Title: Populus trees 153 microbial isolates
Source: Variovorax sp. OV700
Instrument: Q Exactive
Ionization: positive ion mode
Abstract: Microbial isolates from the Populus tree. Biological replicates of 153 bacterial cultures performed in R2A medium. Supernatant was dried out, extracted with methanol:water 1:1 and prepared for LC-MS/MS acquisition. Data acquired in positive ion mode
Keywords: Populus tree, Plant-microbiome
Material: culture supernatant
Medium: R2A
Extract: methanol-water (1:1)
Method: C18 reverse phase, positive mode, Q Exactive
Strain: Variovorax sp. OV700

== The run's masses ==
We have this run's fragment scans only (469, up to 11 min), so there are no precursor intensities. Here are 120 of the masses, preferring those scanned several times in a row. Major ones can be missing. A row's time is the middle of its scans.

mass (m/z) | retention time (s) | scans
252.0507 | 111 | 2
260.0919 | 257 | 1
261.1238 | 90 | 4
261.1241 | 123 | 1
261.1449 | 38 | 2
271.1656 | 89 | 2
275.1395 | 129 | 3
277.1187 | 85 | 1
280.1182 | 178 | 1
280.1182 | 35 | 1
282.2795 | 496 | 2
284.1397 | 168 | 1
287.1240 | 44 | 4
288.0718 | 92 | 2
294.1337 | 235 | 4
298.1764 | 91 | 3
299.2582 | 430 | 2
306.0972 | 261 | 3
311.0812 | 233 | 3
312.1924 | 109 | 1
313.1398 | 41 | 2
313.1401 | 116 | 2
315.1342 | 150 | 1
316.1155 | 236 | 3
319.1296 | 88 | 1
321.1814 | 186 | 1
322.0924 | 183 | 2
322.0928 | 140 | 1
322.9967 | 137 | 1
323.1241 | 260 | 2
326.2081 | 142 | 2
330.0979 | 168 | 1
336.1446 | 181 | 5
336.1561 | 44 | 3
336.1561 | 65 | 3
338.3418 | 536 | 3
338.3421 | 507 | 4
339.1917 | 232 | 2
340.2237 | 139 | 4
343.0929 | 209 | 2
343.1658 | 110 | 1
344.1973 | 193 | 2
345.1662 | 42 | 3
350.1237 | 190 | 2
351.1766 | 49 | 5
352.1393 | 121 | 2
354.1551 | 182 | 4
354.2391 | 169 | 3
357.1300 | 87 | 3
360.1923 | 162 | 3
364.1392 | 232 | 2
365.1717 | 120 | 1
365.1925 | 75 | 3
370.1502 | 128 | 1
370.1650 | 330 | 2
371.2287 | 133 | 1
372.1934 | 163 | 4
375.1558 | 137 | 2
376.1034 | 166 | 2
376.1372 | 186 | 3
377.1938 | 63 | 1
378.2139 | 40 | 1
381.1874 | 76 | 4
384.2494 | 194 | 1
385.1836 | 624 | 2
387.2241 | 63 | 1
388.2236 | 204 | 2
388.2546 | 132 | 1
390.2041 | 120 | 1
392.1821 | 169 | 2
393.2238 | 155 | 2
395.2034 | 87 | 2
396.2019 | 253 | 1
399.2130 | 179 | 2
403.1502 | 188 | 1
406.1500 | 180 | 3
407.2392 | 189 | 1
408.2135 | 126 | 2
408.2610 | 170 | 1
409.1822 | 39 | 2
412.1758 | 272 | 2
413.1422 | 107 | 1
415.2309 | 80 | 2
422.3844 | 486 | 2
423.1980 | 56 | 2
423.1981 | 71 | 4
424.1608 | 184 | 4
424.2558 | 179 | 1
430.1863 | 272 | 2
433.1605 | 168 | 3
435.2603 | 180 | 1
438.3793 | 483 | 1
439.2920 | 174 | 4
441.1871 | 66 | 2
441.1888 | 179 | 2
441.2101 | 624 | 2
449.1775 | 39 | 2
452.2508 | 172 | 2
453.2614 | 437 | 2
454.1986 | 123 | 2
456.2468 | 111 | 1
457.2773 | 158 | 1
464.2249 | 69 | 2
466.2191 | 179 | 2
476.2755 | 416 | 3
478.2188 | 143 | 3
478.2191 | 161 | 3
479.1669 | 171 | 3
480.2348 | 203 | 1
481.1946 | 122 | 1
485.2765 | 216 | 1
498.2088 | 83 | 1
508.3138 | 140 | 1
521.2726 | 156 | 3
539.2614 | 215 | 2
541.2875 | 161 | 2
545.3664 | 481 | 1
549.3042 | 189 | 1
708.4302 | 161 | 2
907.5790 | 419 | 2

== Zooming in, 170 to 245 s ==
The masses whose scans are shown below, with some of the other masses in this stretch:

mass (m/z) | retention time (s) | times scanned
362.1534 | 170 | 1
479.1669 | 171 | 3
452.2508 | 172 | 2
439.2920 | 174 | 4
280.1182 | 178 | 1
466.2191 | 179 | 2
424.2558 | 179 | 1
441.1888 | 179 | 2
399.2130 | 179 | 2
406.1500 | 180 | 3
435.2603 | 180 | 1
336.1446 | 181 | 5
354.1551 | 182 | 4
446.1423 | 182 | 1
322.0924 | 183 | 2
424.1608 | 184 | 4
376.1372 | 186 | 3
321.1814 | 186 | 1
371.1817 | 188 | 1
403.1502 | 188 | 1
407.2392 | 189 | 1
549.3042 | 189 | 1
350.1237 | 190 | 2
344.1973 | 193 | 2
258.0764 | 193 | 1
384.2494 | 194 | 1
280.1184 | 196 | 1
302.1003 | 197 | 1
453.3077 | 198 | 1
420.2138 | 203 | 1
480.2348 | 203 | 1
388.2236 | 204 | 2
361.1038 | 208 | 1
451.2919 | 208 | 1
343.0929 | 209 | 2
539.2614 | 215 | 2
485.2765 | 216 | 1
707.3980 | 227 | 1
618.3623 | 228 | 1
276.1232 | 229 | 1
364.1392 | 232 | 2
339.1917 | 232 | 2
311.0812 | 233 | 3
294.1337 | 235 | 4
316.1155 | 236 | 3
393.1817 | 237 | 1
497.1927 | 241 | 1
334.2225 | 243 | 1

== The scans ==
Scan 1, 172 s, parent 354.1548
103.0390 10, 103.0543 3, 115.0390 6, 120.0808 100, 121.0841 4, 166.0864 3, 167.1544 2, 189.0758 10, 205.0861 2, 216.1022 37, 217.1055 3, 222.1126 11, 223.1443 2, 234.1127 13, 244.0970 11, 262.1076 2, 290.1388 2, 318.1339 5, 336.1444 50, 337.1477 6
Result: Likely formula C17H23NO7 ([M+H]+, ion C17H24NO7+). Likely class: Carboxylic acids and derivatives.
Fragment ions: 336.1444 = C17H22NO6+ (H2O lost); 318.1339 = C17H20NO5+ (2 H2O lost); 244.0970 = C14H14NO3+; 234.1127 = C13H16NO3+; 222.1126 = C12H16NO3+; 216.1022 = C13H14NO2+; 189.0758 = C8H13O5+; 115.0390 = C5H7O3+; 103.0390 = C4H7O3+

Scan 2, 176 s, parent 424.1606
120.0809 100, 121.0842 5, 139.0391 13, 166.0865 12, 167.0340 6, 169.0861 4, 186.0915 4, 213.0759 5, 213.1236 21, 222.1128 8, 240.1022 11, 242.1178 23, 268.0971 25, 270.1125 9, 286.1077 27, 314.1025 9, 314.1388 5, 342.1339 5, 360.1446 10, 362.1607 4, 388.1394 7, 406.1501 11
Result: Likely formula C20H25NO9 ([M+H]+, ion C20H26NO9+). Likely class: Carboxylic acids and derivatives.
Fragment ions: 406.1501 = C20H24NO8+ (H2O lost); 388.1394 = C20H22NO7+ (2 H2O lost); 362.1607 = C19H24NO6+ (CH2O3 lost); 360.1446 = C19H22NO6+ (CH2O2 + H2O lost); 342.1339 = C19H20NO5+; 314.1388 = C18H20NO4+; 314.1025 = C17H16NO5+; 286.1077 = C16H16NO4+; 270.1125 = C16H16NO3+; 242.1178 = C15H16NO2+; 240.1022 = C15H14NO2+; 222.1128 = C12H16NO3+; 213.0759 = C10H13O5+; 169.0861 = C9H13O3+; 167.0340 = C8H7O4+; 166.0865 = C9H12NO2+; 139.0391 = C7H7O3+

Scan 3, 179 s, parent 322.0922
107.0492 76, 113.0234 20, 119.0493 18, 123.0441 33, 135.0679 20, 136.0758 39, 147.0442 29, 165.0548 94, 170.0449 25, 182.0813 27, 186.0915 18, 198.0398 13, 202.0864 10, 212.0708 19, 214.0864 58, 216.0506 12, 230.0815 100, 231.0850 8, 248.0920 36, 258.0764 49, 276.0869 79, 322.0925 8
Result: Composition C15H16NO7+; not identified further. Likely class: Carboxylic acids and derivatives.
Fragment ions: 322.0925 = C15H16NO7+ precursor; 276.0869 = C14H14NO5+ (CH2O2 lost); 258.0764 = C14H12NO4+ (CH2O2 + H2O lost); 248.0920 = C13H14NO4+ (C2H2O3 lost); 230.0815 = C13H12NO3+ (C2H4O4 lost); 216.0506 = C8H10NO6+; 214.0864 = C13H12NO2+; 212.0708 = C13H10NO2+; 202.0864 = C12H12NO2+; 198.0398 = C8H8NO5+; 186.0915 = C12H12NO+; 182.0813 = C9H12NO3+; 170.0449 = C7H8NO4+; 165.0548 = C9H9O3+; 147.0442 = C9H7O2+; 136.0758 = C8H10NO+; 135.0679 = C8H9NO+•; 123.0441 = C7H7O2+; 119.0493 = C8H7O+; 113.0234 = C5H5O3+; 107.0492 = C7H7O+

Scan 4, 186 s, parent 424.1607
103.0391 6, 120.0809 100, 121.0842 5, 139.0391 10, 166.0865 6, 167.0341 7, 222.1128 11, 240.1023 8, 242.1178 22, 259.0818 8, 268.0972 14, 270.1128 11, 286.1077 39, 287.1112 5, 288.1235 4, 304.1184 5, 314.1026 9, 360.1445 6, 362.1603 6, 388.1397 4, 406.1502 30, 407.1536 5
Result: Likely formula C20H25NO9 ([M+H]+, ion C20H26NO9+). Likely class: Carboxylic acids and derivatives.
Fragment ions: 406.1502 = C20H24NO8+ (H2O lost); 388.1397 = C20H22NO7+ (2 H2O lost); 362.1603 = C19H24NO6+ (CH2O3 lost); 360.1445 = C19H22NO6+ (CH2O2 + H2O lost); 314.1026 = C17H16NO5+; 304.1184 = C16H18NO5+; 288.1235 = C16H18NO4+; 286.1077 = C16H16NO4+; 270.1128 = C16H16NO3+; 259.0818 = C11H15O7+; 242.1178 = C15H16NO2+; 240.1023 = C15H14NO2+; 222.1128 = C12H16NO3+; 167.0341 = C8H7O4+; 166.0865 = C9H12NO2+; 139.0391 = C7H7O3+; 103.0391 = C4H7O3+

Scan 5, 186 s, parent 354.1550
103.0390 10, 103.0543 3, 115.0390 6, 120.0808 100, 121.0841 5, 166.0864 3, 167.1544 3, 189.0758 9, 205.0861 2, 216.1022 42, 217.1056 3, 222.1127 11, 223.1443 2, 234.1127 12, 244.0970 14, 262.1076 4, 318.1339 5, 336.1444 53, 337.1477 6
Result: Likely formula C17H23NO7 ([M+H]+, ion C17H24NO7+). Likely class: Carboxylic acids and derivatives.
Fragment ions: 336.1444 = C17H22NO6+ (H2O lost); 318.1339 = C17H20NO5+ (2 H2O lost); 244.0970 = C14H14NO3+; 234.1127 = C13H16NO3+; 222.1127 = C12H16NO3+; 216.1022 = C13H14NO2+; 189.0758 = C8H13O5+; 115.0390 = C5H7O3+; 103.0390 = C4H7O3+

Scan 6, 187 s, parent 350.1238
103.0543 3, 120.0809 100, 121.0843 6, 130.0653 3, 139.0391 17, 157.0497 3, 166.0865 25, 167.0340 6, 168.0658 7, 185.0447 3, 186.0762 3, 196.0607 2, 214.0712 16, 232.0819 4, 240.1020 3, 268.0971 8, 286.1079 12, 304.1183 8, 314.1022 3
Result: Likely formula C17H19NO7 ([M+H]+, ion C17H20NO7+). Likely class: Carboxylic acids and derivatives.
Fragment ions: 304.1183 = C16H18NO5+ (CH2O2 lost); 286.1079 = C16H16NO4+ (CH2O2 + H2O lost); 268.0971 = C16H14NO3+; 232.0819 = C9H14NO6+; 214.0712 = C9H12NO5+; 168.0658 = C8H10NO3+; 167.0340 = C8H7O4+; 166.0865 = C9H12NO2+; 139.0391 = C7H7O3+

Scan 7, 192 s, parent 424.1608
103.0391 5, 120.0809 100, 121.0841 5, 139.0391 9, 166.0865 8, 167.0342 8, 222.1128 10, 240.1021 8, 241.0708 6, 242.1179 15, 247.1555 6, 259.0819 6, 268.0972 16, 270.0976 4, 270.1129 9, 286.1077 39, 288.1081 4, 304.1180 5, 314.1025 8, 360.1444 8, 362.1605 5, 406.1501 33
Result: Likely formula C20H25NO9 ([M+H]+, ion C20H26NO9+). Likely class: Carboxylic acids and derivatives.
Fragment ions: 406.1501 = C20H24NO8+ (H2O lost); 362.1605 = C19H24NO6+ (CH2O3 lost); 360.1444 = C19H22NO6+ (CH2O2 + H2O lost); 314.1025 = C17H16NO5+; 304.1180 = C16H18NO5+; 288.1081 = C12H18NO7+; 286.1077 = C16H16NO4+; 270.1129 = C16H16NO3+; 270.0976 = C12H16NO6+; 259.0819 = C11H15O7+; 242.1179 = C15H16NO2+; 241.0708 = C11H13O6+; 240.1021 = C15H14NO2+; 222.1128 = C12H16NO3+; 167.0342 = C8H7O4+; 166.0865 = C9H12NO2+; 139.0391 = C7H7O3+; 103.0391 = C4H7O3+

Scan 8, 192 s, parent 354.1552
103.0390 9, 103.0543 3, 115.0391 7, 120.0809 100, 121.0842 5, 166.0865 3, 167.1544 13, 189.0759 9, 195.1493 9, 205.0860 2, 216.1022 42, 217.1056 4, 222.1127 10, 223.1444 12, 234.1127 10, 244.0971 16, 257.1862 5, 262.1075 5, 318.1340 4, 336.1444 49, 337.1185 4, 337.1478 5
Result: Likely formula C17H23NO7 ([M+H]+, ion C17H24NO7+). Likely class: Carboxylic acids and derivatives.
Fragment ions: 336.1444 = C17H22NO6+ (H2O lost); 262.1075 = C14H16NO4+ (C3H8O3 lost); 244.0971 = C14H14NO3+; 234.1127 = C13H16NO3+; 222.1127 = C12H16NO3+; 216.1022 = C13H14NO2+; 189.0759 = C8H13O5+; 115.0391 = C5H7O3+; 103.0390 = C4H7O3+

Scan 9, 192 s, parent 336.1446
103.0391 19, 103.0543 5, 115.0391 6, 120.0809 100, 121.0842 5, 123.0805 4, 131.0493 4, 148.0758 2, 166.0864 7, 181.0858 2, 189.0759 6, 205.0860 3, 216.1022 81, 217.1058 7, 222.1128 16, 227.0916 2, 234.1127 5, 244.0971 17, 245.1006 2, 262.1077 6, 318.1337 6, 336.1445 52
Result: This mass peaks at the same time as that of scan 1, and the two masses fit one molecule, C17H23NO7, as [M+H]+ there and [M+H-H2O]+ here. The ion is then C17H22NO6+.
Fragment ions: 336.1445 = C17H22NO6+ precursor; 318.1337 = C17H20NO5+ (H2O lost); 262.1077 = C14H16NO4+ (C3H6O2 lost); 244.0971 = C14H14NO3+ (C3H8O3 lost); 234.1127 = C13H16NO3+; 222.1128 = C12H16NO3+; 216.1022 = C13H14NO2+; 189.0759 = C8H13O5+; 166.0864 = C9H12NO2+; 131.0493 = C9H7O+; 115.0391 = C5H7O3+; 103.0543 = C8H7+; 103.0391 = C4H7O3+

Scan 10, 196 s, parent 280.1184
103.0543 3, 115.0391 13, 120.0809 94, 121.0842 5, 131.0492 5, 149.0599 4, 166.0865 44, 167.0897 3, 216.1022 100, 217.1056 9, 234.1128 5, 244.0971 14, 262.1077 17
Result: Likely formula C14H17NO5 ([M+H]+, ion C14H18NO5+). Likely class: Carboxylic acids and derivatives.
Fragment ions: 262.1077 = C14H16NO4+ (H2O lost); 244.0971 = C14H14NO3+ (2 H2O lost); 234.1128 = C13H16NO3+ (CH2O2 lost); 216.1022 = C13H14NO2+ (CH2O2 + H2O lost); 166.0865 = C9H12NO2+; 131.0492 = C9H7O+; 115.0391 = C5H7O3+
Ranked candidates for C14H17NO5 [M+H]+: 5-[[(1S)-1-carboxy-2-phenylethyl]amino]-5-oxopentanoic acid, O=C(O)CCCC(=O)NC(Cc1ccccc1)C(=O)O: 0.14; CC(CC(=O)NC(Cc1ccccc1)C(=O)O)C(=O)O (in silico): 0.04; CC(CC(=O)O)C(=O)NC(Cc1ccccc1)C(=O)O (in silico): 0.04; other: 0.78

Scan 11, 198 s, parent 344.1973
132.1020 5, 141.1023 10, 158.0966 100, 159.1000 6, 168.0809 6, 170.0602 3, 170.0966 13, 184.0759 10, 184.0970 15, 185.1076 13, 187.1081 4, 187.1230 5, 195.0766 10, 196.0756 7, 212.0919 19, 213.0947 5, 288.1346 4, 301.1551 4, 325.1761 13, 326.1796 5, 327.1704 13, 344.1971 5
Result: Likely formula C19H25N3O3 ([M+H]+, ion C19H26N3O3+). Likely class: Carboxylic acids and derivatives.
Fragment ions: 344.1971 = C19H26N3O3+ precursor; 327.1704 = C19H23N2O3+ (NH3 lost); 288.1346 = C15H18N3O3+ (C4H8 lost); 196.0756 = C13H10NO+; 195.0766 = C9H11N2O3+; 187.1230 = C12H15N2+; 187.1081 = C8H15N2O3+; 185.1076 = C12H13N2+; 184.0970 = C9H14NO3+; 184.0759 = C12H10NO+; 170.0966 = C12H12N+; 168.0809 = C12H10N+; 158.0966 = C11H12N+; 141.1023 = C7H13N2O+; 132.1020 = C6H14NO2+
Ranked candidates for C19H25N3O3 [M+H]+: CCC(C)C(NC(=O)C1Cc2c([nH]c3ccccc23)C(C)N1)C(=O)O (in silico): 0.11; CC(C)CC(NC(=O)C1Cc2c([nH]c3ccccc23)C(C)N1)C(=O)O (in silico): 0.03; other: 0.86

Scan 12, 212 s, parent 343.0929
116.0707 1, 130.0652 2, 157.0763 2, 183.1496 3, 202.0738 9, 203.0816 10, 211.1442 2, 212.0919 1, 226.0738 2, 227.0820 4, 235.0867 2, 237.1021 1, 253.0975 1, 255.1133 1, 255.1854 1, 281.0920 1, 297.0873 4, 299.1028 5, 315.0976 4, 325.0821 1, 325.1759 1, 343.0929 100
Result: Likely formula C17H14N2O6 ([M+H]+, ion C17H15N2O6+).
Fragment ions: 343.0929 = C17H15N2O6+ precursor; 325.0821 = C17H13N2O5+ (H2O lost); 315.0976 = C16H15N2O5+ (CO lost); 299.1028 = C16H15N2O4+ (CO2 lost); 297.0873 = C16H13N2O4+ (CH2O2 lost); 281.0920 = C16H13N2O3+ (CH2O3 lost); 255.1133 = C15H15N2O2+ (C2O4 lost); 253.0975 = C15H13N2O2+ (C2H2O4 lost); 237.1021 = C15H13N2O+; 235.0867 = C15H11N2O+; 227.0820 = C13H11N2O2+; 226.0738 = C13H10N2O2+•; 203.0816 = C11H11N2O2+; 202.0738 = C11H10N2O2+•; 157.0763 = C10H9N2+; 130.0652 = C9H8N+

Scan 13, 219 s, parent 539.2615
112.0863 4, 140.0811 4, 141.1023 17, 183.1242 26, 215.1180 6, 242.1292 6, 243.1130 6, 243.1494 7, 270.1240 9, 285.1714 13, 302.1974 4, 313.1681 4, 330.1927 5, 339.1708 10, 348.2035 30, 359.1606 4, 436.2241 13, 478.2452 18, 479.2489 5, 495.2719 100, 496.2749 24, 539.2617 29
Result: Likely formula C27H34N6O6 ([M+H]+, ion C27H35N6O6+). Likely class: Carboxylic acids and derivatives.
Fragment ions: 539.2617 = C27H35N6O6+ precursor; 495.2719 = C26H35N6O4+ (CO2 lost); 478.2452 = C26H32N5O4+ (CH3NO2 lost); 436.2241 = C25H30N3O4+; 348.2035 = C17H26N5O3+; 339.1708 = C20H23N2O3+; 285.1714 = C16H21N4O+; 270.1240 = C15H16N3O2+; 243.1494 = C15H19N2O+; 243.1130 = C14H15N2O2+; 242.1292 = C14H16N3O+; 215.1180 = C13H15N2O+; 183.1242 = C8H15N4O+; 141.1023 = C7H13N2O+; 140.0811 = C6H10N3O+

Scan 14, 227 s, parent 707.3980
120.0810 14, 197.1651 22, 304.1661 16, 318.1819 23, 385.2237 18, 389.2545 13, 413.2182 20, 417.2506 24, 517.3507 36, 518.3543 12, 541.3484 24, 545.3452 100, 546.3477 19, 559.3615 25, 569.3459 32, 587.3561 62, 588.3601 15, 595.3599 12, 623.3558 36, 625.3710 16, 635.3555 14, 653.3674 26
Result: Likely formula C34H54N6O10 ([M+H]+, ion C34H55N6O10+).
Fragment ions: 653.3674 = C34H49N6O7+ (3 H2O lost); 545.3452 = C28H45N6O5+; 417.2506 = C22H33N4O4+; 318.1819 = C17H24N3O3+; 304.1661 = C16H22N3O3+; 197.1651 = C11H21N2O+

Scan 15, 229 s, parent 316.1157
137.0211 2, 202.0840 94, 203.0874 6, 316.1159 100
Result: Likely formula C15H19NO5 ([M+Na]+, ion C15H19NNaO5+).
Fragment ions: 316.1159 = C15H19NNaO5+ precursor; 202.0840 = C10H13NNaO2+

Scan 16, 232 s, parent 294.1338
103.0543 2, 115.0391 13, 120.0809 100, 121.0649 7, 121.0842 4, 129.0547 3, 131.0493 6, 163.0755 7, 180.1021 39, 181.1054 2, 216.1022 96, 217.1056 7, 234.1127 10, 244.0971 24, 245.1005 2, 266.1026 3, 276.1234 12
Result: Elutes with scan 15, and together they fit one molecule, C15H19NO5, as [M+Na]+ there and [M+H]+ here. The ion is then C15H20NO5+.
Fragment ions: 276.1234 = C15H18NO4+ (H2O lost); 244.0971 = C14H14NO3+; 234.1127 = C13H16NO3+ (C2H4O2 lost); 216.1022 = C13H14NO2+ (C2H6O3 lost); 180.1021 = C10H14NO2+; 163.0755 = C10H11O2+; 131.0493 = C9H7O+; 121.0649 = C8H9O+; 115.0391 = C5H7O3+

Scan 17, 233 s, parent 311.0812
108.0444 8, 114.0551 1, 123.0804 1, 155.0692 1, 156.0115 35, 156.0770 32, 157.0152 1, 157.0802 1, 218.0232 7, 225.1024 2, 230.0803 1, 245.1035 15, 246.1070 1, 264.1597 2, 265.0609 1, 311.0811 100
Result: Level 2: Sulfadimethoxine | C12H14N4O4S | [M+H]+ | COc1cc(NS(=O)(=O)c2ccc(N)cc2)nc(OC)n1. (Benzenoids / Benzene and substituted derivatives).
Fragment ions: 311.0811 = C12H15N4O4S+ precursor; 245.1035 = C12H13N4O2+ (H2O2S lost); 218.0232 = C6H8N3O4S+ (C6H7N lost); 156.0770 = C6H10N3O2+; 156.0115 = C6H6NO2S+; 108.0444 = C6H6NO+

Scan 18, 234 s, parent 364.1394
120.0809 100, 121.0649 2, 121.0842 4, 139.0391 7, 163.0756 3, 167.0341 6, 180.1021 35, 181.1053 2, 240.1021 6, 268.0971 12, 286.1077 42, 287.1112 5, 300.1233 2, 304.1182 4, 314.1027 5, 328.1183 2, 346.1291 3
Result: Likely formula C18H21NO7 ([M+H]+, ion C18H22NO7+). Likely class: Carboxylic acids and derivatives.
Fragment ions: 314.1027 = C17H16NO5+; 286.1077 = C16H16NO4+ (C2H6O3 lost); 268.0971 = C16H14NO3+; 240.1021 = C15H14NO2+; 180.1021 = C10H14NO2+; 167.0341 = C8H7O4+; 139.0391 = C7H7O3+

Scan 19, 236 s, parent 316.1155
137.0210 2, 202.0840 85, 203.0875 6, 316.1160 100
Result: Likely formula C15H19NO5 ([M+Na]+, ion C15H19NNaO5+).
Fragment ions: 316.1160 = C15H19NNaO5+ precursor; 202.0840 = C10H13NNaO2+

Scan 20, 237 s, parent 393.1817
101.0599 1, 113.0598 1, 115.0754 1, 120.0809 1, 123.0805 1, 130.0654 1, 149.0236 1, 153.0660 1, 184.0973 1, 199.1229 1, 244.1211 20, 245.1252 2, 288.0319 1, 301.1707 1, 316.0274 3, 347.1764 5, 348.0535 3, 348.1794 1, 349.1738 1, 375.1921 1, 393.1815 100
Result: Best ion formula, uncertain: C23H25N2O4+.
Fragment ions: 393.1815 = C23H25N2O4+ precursor; 347.1764 = C22H23N2O2+ (CH2O2 lost); 244.1211 = C14H16N2O2+•; 184.0973 = C9H14NO3+; 153.0660 = C7H9N2O2+; 123.0805 = C8H11O+; 115.0754 = C6H11O2+; 113.0598 = C6H9O2+

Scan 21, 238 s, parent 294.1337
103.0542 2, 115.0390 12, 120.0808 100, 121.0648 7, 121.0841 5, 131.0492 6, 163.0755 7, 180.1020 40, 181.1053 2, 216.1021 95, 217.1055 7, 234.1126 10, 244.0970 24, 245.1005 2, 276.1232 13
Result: Comes out with scan 15, and together they fit one molecule, C15H19NO5, as [M+Na]+ there and [M+H]+ here. So this ion is probably C15H20NO5+.
Fragment ions: 276.1232 = C15H18NO4+ (H2O lost); 244.0970 = C14H14NO3+; 234.1126 = C13H16NO3+ (C2H4O2 lost); 216.1021 = C13H14NO2+ (C2H6O3 lost); 180.1020 = C10H14NO2+; 163.0755 = C10H11O2+; 131.0492 = C9H7O+; 121.0648 = C8H9O+; 115.0390 = C5H7O3+

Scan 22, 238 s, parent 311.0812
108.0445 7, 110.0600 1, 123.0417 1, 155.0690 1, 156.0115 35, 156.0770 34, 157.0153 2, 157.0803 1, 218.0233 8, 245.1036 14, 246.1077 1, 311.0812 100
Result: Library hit: Sulfadimethoxine; C12H14N4O4S; [M+H]+; COc1cc(NS(=O)(=O)c2ccc(N)cc2)nc(OC)n1. Stereochemistry is not determined. Belongs to Benzenoids > Benzene and substituted derivatives.
Fragment ions: 311.0812 = C12H15N4O4S+ precursor; 245.1036 = C12H13N4O2+ (H2O2S lost); 218.0233 = C6H8N3O4S+ (C6H7N lost); 156.0770 = C6H10N3O2+; 156.0115 = C6H6NO2S+; 108.0445 = C6H6NO+

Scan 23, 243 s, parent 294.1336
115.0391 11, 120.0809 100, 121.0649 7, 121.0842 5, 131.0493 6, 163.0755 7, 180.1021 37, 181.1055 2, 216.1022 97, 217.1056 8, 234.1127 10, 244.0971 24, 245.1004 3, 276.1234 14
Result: This mass peaks at the same time as that of scan 15, and together they fit one molecule, C15H19NO5, as [M+Na]+ there and [M+H]+ here. The ion is then C15H20NO5+.
Fragment ions: 276.1234 = C15H18NO4+ (H2O lost); 244.0971 = C14H14NO3+; 234.1127 = C13H16NO3+ (C2H4O2 lost); 216.1022 = C13H14NO2+ (C2H6O3 lost); 180.1021 = C10H14NO2+; 163.0755 = C10H11O2+; 131.0493 = C9H7O+; 121.0649 = C8H9O+; 115.0391 = C5H7O3+
Ranked candidates for C15H19NO5 [M+H]+: COC(=O)C(Cc1ccccc1)NC(=O)CC(C)C(=O)O: 0.06; COC(=O)C(Cc1ccccc1)NC(=O)CCCC(=O)O: 0.05; COC(=O)C(Cc1ccccc1)NC(=O)C(C)CC(=O)O: 0.05; other: 0.84

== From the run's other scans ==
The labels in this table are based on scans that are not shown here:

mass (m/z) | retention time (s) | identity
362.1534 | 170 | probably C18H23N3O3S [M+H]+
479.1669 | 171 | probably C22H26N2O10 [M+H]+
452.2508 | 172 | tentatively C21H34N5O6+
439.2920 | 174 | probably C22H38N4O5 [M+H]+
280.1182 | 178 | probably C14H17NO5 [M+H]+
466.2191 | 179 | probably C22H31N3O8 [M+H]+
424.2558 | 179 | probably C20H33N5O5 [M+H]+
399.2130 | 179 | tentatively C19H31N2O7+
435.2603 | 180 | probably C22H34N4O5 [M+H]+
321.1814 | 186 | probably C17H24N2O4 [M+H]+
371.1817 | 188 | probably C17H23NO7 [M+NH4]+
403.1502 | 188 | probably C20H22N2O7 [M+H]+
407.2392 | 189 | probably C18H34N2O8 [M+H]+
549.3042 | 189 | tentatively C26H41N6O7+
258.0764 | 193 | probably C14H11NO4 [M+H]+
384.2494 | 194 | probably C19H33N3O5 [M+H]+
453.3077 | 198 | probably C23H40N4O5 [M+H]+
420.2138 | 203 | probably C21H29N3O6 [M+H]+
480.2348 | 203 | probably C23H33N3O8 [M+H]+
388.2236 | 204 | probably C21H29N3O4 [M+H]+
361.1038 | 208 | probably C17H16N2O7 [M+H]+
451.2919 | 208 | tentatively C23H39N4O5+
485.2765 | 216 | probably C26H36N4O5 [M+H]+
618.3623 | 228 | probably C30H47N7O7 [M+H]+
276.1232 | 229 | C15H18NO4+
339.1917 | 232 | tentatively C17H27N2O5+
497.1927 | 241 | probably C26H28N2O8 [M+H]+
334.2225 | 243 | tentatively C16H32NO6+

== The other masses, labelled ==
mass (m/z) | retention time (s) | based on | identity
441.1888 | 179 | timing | probably [M+NH4]+ of the molecule that gives 424.1608 (C20H25NO9)
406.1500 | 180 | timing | probably [M+H-H2O]+ of the molecule that gives 424.1608 (C20H25NO9)
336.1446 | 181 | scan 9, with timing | probably [M+H-H2O]+ of the molecule that gives 354.1551 (C17H23NO7)
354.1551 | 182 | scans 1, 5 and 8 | probably C17H23NO7 [M+H]+
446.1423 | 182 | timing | probably [M+Na]+ of the molecule that gives 424.1608 (C20H25NO9)
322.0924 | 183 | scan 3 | C15H16NO7+
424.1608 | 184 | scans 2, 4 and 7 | probably C20H25NO9 [M+H]+
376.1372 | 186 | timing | probably [M+Na]+ of the molecule that gives 354.1551 (C17H23NO7)
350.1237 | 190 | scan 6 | probably C17H19NO7 [M+H]+
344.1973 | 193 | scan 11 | probably C19H25N3O3 [M+H]+
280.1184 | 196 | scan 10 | probably C14H17NO5 [M+H]+
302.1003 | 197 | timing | probably [M+Na]+ of the molecule that gives 280.1184 (C14H17NO5)
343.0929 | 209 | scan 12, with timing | probably [M+H-H2O]+ of the molecule that gives 361.1038 (C17H16N2O7)
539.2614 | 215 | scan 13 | probably C27H34N6O6 [M+H]+
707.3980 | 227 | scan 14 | probably C34H54N6O10 [M+H]+
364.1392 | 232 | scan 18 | probably C18H21NO7 [M+H]+
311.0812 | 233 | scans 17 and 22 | putatively Sulfadimethoxine, C12H14N4O4S [M+H]+, often an added standard
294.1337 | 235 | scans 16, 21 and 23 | probably C15H19NO5 [M+H]+
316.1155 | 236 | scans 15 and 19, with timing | probably [M+Na]+ of the molecule that gives 294.1337 (C15H19NO5)
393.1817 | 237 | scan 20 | tentatively C23H25N2O4+

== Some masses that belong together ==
- At 182 s, 3 masses probably come from one molecule, C17H23NO7: 354.1551 [M+H]+, 376.1372 [M+Na]+ and 336.1446 [M+H-H2O]+.
- At 184 s, 4 masses probably come from one molecule, C20H25NO9: 424.1608 [M+H]+, 446.1423 [M+Na]+, 441.1888 [M+NH4]+ and 406.1500 [M+H-H2O]+.
- At 196 s, 2 masses probably come from one molecule, C14H17NO5: 280.1184 [M+H]+ and 302.1003 [M+Na]+.
- At 208 s, 2 masses probably come from one molecule, C17H16N2O7: 361.1038 [M+H]+ and 343.0929 [M+H-H2O]+.
- At 235 s, 2 masses probably come from one molecule, C15H19NO5: 294.1337 [M+H]+ and 316.1155 [M+Na]+.